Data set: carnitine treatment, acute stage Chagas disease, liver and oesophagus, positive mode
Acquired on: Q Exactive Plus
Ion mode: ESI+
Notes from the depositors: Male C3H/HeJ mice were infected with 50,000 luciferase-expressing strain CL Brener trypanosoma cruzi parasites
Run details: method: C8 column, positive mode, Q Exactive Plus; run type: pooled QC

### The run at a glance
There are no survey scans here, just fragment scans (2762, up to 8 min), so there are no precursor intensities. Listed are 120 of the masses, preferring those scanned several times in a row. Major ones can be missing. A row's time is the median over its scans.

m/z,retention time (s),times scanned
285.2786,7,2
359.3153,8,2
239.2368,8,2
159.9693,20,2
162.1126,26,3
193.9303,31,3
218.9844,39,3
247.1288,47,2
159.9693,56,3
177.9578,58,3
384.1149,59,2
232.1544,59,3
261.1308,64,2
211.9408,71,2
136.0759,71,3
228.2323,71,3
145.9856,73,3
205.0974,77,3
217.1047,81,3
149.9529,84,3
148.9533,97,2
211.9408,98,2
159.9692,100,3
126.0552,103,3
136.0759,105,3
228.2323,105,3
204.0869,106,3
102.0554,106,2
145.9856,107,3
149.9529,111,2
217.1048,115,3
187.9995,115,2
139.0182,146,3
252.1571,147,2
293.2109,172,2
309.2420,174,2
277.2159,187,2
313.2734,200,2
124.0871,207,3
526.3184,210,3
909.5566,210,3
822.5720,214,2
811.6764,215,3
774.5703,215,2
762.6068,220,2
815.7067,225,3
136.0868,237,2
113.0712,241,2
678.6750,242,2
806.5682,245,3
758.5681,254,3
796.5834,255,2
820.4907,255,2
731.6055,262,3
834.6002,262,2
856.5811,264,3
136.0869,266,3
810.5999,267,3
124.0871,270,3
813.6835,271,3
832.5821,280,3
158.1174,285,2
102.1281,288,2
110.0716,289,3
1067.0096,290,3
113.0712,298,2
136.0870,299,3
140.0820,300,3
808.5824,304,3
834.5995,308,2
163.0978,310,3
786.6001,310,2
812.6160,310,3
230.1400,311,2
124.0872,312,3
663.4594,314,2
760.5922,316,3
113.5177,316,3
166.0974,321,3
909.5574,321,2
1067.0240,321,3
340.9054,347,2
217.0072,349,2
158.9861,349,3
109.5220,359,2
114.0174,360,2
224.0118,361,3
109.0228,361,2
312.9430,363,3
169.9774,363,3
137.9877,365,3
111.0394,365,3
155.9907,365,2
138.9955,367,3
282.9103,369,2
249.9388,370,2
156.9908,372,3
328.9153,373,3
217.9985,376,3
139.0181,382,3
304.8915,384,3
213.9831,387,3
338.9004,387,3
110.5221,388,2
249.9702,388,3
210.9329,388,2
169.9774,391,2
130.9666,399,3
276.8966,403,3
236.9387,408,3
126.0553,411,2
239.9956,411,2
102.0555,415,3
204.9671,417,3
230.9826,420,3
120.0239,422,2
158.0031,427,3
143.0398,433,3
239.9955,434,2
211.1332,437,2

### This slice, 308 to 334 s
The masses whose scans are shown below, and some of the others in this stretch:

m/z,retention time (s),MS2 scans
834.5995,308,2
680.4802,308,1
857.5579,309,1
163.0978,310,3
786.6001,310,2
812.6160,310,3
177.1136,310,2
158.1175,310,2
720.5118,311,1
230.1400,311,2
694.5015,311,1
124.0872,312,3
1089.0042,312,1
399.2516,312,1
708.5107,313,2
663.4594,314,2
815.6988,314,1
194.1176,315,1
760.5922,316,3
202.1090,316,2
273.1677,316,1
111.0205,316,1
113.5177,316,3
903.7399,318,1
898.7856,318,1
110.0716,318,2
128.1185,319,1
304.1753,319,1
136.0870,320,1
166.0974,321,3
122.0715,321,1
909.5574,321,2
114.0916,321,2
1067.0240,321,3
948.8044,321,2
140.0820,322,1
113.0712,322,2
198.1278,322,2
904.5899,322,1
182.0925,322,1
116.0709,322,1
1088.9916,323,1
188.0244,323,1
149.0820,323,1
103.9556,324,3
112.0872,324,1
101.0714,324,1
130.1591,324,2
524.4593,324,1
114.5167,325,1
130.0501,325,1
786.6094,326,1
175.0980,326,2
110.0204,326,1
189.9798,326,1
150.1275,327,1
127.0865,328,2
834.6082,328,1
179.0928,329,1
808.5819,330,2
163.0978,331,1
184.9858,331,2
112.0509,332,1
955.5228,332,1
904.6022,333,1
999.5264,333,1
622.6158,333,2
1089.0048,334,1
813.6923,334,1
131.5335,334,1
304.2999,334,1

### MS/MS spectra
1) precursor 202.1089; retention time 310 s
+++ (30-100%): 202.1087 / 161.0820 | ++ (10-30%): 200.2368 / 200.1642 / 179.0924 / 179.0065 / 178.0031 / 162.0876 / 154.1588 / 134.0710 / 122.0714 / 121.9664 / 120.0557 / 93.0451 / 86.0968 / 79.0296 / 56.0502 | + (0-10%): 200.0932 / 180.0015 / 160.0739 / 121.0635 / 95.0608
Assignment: Tentative composition C10H12N5+.
Annotated peaks:
  56.0502: C3H6N+
  79.0296: C4H3N2+
  93.0451: C5H5N2+
  95.0608: C5H7N2+
  120.0557: C6H6N3+
  122.0714: C6H8N3+
  134.0710: C7H8N3+
  161.0820: C8H9N4+
  202.1087: precursor

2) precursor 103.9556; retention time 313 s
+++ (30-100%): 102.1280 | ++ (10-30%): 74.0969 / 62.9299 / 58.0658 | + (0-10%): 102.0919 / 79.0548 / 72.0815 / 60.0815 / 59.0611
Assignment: Unassigned.

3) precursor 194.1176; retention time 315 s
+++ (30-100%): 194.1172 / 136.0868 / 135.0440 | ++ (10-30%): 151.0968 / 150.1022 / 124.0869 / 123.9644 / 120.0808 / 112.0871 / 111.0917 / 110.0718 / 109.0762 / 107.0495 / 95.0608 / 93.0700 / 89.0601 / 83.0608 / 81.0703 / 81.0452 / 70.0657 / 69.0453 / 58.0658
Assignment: C11H16NO2+; most likely C11H15NO2 as [M+H]+. No structure assigned.

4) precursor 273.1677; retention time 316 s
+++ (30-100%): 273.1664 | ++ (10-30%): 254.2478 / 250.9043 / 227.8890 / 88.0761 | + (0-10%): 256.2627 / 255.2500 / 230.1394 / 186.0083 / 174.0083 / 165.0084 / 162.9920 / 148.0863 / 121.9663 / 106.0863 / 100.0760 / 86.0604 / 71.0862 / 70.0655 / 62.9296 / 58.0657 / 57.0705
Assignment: Fragments with one fitting formula: 106.0863 C4H12NO2+, 88.0761 C4H10NO+, 86.0604 C4H8NO+, 71.0862 C5H11+, 70.0655 C4H8N+, 58.0657 C3H8N+, 57.0705 C4H9+. Possible markers: 70.0655 (proline immonium).

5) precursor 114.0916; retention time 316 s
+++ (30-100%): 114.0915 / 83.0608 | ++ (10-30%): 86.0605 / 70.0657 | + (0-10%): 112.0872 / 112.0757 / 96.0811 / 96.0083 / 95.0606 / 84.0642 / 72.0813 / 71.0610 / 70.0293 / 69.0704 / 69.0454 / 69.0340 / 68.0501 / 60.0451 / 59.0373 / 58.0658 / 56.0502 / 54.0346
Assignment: C6H12NO+; most likely C6H11NO as [M+H]+. No structure assigned.
Annotated peaks:
  54.0346: C3H4N+
  58.0658: C3H8N+
  68.0501: C4H6N+
  69.0340: C4H5O+
  70.0293: C3H4NO+
  70.0657: C4H8N+
  72.0813: C4H10N+
  86.0605: C4H8NO+
  96.0811: C6H10N+
  114.0915: precursor

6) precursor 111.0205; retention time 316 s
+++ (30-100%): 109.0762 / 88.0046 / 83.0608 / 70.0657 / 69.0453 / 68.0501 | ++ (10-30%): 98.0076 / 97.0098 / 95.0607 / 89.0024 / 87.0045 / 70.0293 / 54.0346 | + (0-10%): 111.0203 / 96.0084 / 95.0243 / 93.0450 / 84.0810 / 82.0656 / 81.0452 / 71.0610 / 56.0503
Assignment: Fragments with one fitting formula: 96.0084 C4H2NO2+, 95.0243 C4H3N2O+.

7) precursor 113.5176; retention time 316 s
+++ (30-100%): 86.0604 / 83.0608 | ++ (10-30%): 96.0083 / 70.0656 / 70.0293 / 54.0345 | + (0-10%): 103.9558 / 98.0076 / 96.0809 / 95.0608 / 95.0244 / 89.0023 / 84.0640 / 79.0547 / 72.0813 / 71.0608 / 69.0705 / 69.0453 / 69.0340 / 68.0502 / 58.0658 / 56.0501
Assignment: Unassigned.

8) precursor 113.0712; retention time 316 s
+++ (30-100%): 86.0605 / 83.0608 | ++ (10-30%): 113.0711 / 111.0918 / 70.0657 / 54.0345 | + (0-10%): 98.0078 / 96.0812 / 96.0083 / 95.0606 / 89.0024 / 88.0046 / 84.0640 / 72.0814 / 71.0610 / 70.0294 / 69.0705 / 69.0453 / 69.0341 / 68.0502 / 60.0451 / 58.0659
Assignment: C5H9N2O+; most likely C5H8N2O as [M+H]+. No structure assigned.
Annotated peaks:
  54.0345: C3H4N+
  58.0659: C3H8N+
  68.0502: C4H6N+
  69.0341: C4H5O+
  69.0453: C3H5N2+
  70.0294: C3H4NO+
  70.0657: C4H8N+
  71.0610: C3H7N2+
  83.0608: C4H7N2+
  86.0605: C4H8NO+
  95.0606: C5H7N2+
  113.0711: precursor

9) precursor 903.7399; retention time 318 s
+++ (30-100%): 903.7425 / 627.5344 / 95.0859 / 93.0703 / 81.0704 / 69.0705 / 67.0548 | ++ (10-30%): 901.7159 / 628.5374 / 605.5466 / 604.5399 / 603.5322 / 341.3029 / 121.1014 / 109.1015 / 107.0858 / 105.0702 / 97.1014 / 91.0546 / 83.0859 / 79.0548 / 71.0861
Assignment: Fragments with one fitting formula: 121.1014 C9H13+, 109.1015 C8H13+, 107.0858 C8H11+, 105.0702 C8H9+, 97.1014 C7H13+, 95.0859 C7H11+, 93.0703 C7H9+, 91.0546 C7H7+, 83.0859 C6H11+, 81.0704 C6H9+, 79.0548 C6H7+, 71.0861 C5H11+, 69.0705 C5H9+, 67.0548 C5H7+. Possible markers: 91.0546 (benzyl or tropylium).

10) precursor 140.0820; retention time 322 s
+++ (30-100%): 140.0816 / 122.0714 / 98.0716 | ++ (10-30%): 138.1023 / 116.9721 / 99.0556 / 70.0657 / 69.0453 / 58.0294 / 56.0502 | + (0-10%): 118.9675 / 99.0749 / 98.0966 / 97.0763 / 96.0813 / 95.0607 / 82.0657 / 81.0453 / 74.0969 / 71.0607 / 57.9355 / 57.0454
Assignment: C6H10N3O+; most likely C6H9N3O as [M+H]+. No structure assigned.
Annotated peaks:
  56.0502: C3H6N+
  57.0454: C2H5N2+
  58.0294: C2H4NO+
  69.0453: C3H5N2+
  70.0657: C4H8N+
  71.0607: C3H7N2+
  81.0453: C4H5N2+
  82.0657: C5H8N+
  95.0607: C5H7N2+
  97.0763: C5H9N2+
  98.0716: C4H8N3+
  99.0556: C4H7N2O+
  122.0714: C6H8N3+
  140.0816: precursor

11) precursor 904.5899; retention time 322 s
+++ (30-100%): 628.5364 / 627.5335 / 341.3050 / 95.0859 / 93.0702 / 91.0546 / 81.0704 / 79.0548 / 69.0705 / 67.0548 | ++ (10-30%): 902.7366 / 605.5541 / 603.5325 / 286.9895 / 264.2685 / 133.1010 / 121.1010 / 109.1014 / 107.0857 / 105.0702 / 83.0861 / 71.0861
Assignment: Fragments are those of a phosphatidylinositol. Mass fits PI 38:4, C47H83O13P, as [M+NH4]+.
Annotated peaks:
  67.0548: C5H7+
  69.0705: C5H9+
  71.0861: C5H11+
  79.0548: C6H7+
  81.0704: C6H9+
  83.0861: C6H11+
  91.0546: C7H7+
  93.0702: C7H9+
  95.0859: C7H11+
  105.0702: C8H9+
  107.0857: C8H11+
  109.1014: C8H13+
  121.1010: C9H13+
  133.1010: C10H13+
  264.2685: C18H34N+
  341.3050: C21H41O3+
  603.5325: C39H71O4+
  627.5335: C41H71O4+

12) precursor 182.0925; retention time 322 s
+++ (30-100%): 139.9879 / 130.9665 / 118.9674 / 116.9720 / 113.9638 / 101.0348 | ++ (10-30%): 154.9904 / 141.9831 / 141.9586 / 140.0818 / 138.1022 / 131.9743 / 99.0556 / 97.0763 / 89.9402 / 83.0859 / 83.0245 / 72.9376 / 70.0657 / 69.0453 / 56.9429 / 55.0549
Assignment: Tentative composition C8H12N3O2+. The call may need more than this one scan. Much of the strong signal is not assigned to this ion.

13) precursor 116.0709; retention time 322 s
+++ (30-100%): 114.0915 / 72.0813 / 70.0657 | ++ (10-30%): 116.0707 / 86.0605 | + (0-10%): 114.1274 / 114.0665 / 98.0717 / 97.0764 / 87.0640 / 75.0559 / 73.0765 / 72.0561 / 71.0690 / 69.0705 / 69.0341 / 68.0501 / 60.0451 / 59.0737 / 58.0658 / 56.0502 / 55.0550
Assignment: Composition C5H10NO2+; not identified further. Class: Carboxylic acids and derivatives.
Annotated peaks:
  55.0550: C4H7+
  58.0658: C3H8N+
  70.0657: C4H8N+
  72.0813: C4H10N+
  86.0605: C4H8NO+
  116.0707: precursor

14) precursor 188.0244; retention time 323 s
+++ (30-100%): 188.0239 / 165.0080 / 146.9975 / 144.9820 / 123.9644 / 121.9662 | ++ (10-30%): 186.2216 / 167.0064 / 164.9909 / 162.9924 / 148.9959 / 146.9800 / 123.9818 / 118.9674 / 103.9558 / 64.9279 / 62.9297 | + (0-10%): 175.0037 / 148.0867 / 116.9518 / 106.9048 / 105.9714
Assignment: Unassigned.

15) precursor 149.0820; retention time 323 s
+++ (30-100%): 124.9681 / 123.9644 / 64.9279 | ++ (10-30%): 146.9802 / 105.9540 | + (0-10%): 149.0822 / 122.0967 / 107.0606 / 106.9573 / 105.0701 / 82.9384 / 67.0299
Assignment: Composition C7H9N4+; not identified further. This scan alone may not settle the call. Much of the strong signal is not assigned to this ion.

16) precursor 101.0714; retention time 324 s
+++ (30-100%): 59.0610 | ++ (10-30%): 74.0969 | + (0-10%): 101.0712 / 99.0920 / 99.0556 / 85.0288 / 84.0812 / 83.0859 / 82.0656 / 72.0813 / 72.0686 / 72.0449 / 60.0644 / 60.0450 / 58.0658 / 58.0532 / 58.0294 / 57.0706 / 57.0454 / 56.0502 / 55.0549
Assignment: C4H9N2O+; most likely C4H8N2O as [M+H]+. No structure assigned.
Annotated peaks:
  56.0502: C3H6N+
  58.0658: C3H8N+
  59.0610: C2H7N2+
  60.0450: C2H6NO+
  101.0712: precursor

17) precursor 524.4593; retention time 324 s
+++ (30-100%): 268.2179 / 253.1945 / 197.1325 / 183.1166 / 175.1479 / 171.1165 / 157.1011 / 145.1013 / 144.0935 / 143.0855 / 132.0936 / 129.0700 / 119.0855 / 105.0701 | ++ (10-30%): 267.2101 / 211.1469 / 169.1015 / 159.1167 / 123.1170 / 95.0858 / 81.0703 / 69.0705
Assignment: Fragments with one fitting formula: 171.1165 C13H15+, 169.1015 C13H13+, 159.1167 C12H15+, 157.1011 C12H13+, 145.1013 C11H13+, 143.0855 C11H11+, 129.0700 C10H9+, 123.1170 C9H15+, 119.0855 C9H11+, 105.0701 C8H9+, 95.0858 C7H11+, 81.0703 C6H9+, 69.0705 C5H9+. Ranked ion formulas (unconfirmed): C32H63NO2P+ 0.08.

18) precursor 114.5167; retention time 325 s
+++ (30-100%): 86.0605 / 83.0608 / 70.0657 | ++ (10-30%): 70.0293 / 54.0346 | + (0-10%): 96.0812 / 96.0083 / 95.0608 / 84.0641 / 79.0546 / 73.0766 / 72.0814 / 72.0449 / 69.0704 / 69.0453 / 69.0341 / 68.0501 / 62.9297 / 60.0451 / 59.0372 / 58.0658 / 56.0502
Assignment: No annotation.

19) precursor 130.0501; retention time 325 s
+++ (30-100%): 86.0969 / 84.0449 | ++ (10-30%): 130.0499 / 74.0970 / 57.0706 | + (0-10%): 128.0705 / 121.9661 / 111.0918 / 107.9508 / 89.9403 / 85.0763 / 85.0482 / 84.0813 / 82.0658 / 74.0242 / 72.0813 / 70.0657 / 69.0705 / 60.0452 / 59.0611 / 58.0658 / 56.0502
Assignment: Composition C5H8NO3+; not identified further.

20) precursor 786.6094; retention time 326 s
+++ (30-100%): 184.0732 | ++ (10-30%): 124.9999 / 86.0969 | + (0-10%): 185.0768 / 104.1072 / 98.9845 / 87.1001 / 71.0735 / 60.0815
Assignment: Fragments with one fitting formula: 86.0969 C5H12N+, 60.0815 C3H10N+.

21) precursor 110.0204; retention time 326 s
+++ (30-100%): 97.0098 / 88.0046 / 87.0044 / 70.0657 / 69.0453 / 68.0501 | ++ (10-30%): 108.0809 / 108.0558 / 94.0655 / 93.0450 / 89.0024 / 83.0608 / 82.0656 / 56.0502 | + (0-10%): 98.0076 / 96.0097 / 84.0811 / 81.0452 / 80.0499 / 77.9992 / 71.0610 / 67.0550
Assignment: No annotation.

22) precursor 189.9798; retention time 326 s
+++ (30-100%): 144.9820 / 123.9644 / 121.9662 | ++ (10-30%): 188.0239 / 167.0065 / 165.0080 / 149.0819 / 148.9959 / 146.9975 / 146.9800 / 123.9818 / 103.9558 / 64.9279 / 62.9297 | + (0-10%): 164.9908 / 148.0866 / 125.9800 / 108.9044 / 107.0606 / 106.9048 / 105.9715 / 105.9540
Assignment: No annotation.

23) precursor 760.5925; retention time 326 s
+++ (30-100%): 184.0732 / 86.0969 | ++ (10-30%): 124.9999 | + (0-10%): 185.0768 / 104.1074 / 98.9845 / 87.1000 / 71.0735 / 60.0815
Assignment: Fragments with one fitting formula: 86.0969 C5H12N+, 60.0815 C3H10N+.

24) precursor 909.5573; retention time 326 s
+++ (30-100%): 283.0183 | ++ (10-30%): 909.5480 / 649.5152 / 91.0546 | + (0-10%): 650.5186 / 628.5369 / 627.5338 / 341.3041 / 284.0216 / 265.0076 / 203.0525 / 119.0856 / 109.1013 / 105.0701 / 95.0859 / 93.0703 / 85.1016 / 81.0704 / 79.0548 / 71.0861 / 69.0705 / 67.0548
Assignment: Fragments with one fitting formula: 105.0701 C8H9+, 95.0859 C7H11+, 91.0546 C7H7+, 81.0704 C6H9+, 79.0548 C6H7+, 71.0861 C5H11+, 67.0548 C5H7+.

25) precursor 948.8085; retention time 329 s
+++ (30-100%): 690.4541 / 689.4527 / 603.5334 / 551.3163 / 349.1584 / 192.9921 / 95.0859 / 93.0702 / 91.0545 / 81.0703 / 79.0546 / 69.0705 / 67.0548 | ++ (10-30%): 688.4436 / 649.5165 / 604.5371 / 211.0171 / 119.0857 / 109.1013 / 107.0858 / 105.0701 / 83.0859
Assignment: Fragments with one fitting formula: 119.0857 C9H11+, 109.1013 C8H13+, 107.0858 C8H11+, 105.0701 C8H9+, 95.0859 C7H11+, 93.0702 C7H9+, 91.0545 C7H7+, 83.0859 C6H11+, 81.0703 C6H9+, 79.0546 C6H7+, 69.0705 C5H9+, 67.0548 C5H7+. Possible markers: 91.0545 (benzyl or tropylium).

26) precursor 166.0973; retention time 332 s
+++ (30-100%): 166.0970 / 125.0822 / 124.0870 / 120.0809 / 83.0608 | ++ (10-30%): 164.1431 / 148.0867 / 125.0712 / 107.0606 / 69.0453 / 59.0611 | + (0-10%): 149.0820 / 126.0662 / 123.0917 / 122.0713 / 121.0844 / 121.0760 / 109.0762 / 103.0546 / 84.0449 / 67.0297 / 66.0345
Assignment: C8H12N3O+; most likely C8H11N3O as [M+H]+. No structure assigned.
Candidates for C8H11N3O [M+H]+, with the chance of each:
  0.10 N-(4,6-dimethylpyrimidin-2-yl)acetamide, CC(=O)Nc1nc(C)cc(C)n1
  0.90 none of these
Annotated peaks:
  59.0611: C2H7N2+
  66.0345: C4H4N+
  67.0297: C3H3N2+
  69.0453: C3H5N2+
  83.0608: C4H7N2+
  84.0449: C4H6NO+
  107.0606: C6H7N2+
  109.0762: C6H9N2+
  121.0760: C7H9N2+
  122.0713: C6H8N3+
  123.0917: C7H11N2+
  124.0870: C6H10N3+
  125.0712: C6H9N2O+
  126.0662: C5H8N3O+
  148.0867: C8H10N3+
  166.0970: precursor

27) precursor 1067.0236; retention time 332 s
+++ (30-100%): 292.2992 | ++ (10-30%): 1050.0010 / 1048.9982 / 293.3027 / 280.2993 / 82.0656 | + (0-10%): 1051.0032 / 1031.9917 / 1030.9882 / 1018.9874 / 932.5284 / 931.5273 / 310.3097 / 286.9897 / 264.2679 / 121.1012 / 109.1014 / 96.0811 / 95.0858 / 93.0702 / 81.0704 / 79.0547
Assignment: Mass differences fit NH3 to 1050.0010. Fragments with one fitting formula: 96.0811 C6H10N+, 95.0858 C7H11+, 82.0656 C5H8N+, 81.0704 C6H9+, 79.0547 C6H7+.

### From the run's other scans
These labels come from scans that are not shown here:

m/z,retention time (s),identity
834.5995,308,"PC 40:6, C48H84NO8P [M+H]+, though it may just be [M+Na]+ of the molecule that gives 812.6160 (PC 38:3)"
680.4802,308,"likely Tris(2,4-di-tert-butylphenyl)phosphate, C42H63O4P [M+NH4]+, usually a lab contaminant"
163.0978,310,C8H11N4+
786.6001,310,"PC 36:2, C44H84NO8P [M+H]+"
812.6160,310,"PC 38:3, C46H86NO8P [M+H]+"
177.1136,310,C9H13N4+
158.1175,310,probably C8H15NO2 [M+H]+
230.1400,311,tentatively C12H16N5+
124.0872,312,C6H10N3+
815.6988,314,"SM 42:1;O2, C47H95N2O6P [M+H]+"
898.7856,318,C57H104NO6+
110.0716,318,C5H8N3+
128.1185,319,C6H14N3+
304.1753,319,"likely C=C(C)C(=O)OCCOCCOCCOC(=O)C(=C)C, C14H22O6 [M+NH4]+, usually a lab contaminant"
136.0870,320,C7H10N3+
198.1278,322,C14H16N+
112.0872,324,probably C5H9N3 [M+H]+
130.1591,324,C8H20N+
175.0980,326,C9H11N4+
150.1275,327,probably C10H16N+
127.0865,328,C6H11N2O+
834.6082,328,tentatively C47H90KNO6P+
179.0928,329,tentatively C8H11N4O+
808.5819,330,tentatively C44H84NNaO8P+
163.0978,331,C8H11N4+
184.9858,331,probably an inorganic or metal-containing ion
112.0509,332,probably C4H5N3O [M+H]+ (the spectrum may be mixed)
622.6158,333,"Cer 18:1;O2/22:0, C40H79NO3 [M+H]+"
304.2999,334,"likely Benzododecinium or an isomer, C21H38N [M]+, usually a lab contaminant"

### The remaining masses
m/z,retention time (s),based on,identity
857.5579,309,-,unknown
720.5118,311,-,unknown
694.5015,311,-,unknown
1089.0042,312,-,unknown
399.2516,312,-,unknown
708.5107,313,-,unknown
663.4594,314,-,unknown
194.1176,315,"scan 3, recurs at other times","probably C11H15NO2 [M+H]+ (perhaps background, or a peak's tail)"
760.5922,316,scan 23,unknown
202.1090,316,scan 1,tentatively C10H12N5+
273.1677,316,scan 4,unknown
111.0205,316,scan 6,unknown
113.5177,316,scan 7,unknown
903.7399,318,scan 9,unknown
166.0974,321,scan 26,probably C8H11N3O [M+H]+
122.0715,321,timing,probably [M+H-H2O]+ of the molecule that gives 140.0820 (C6H9N3O)
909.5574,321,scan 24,unknown
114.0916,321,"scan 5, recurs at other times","probably C6H11NO [M+H]+ (perhaps background, or a peak's tail)"
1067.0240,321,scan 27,unknown
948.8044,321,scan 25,unknown
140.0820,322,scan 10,probably C6H9N3O [M+H]+
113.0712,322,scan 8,probably C5H8N2O [M+H]+
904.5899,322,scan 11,"PI 38:4, C47H83O13P [M+NH4]+"
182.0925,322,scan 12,tentatively C8H12N3O2+ (the spectrum may be mixed)
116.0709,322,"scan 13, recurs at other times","C5H10NO2+ (perhaps background, or a peak's tail)"
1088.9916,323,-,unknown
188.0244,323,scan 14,unknown
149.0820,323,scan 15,probably C7H9N4+ (the spectrum may be mixed)
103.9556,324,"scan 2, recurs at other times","unknown (perhaps background, or a peak's tail)"
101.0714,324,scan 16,probably C4H8N2O [M+H]+
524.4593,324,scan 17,unknown
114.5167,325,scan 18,unknown
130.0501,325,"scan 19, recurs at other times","probably C5H8NO3+ (perhaps background, or a peak's tail)"
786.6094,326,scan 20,unknown
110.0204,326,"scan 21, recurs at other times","unknown (perhaps background, or a peak's tail)"
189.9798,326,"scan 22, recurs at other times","unknown (perhaps background, or a peak's tail)"
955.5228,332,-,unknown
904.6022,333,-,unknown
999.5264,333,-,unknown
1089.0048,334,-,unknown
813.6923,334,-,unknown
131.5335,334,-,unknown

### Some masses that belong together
- At 322 s, 2 masses probably come from one molecule, C6H9N3O: 140.0820 [M+H]+ and 122.0715 [M+H-H2O]+.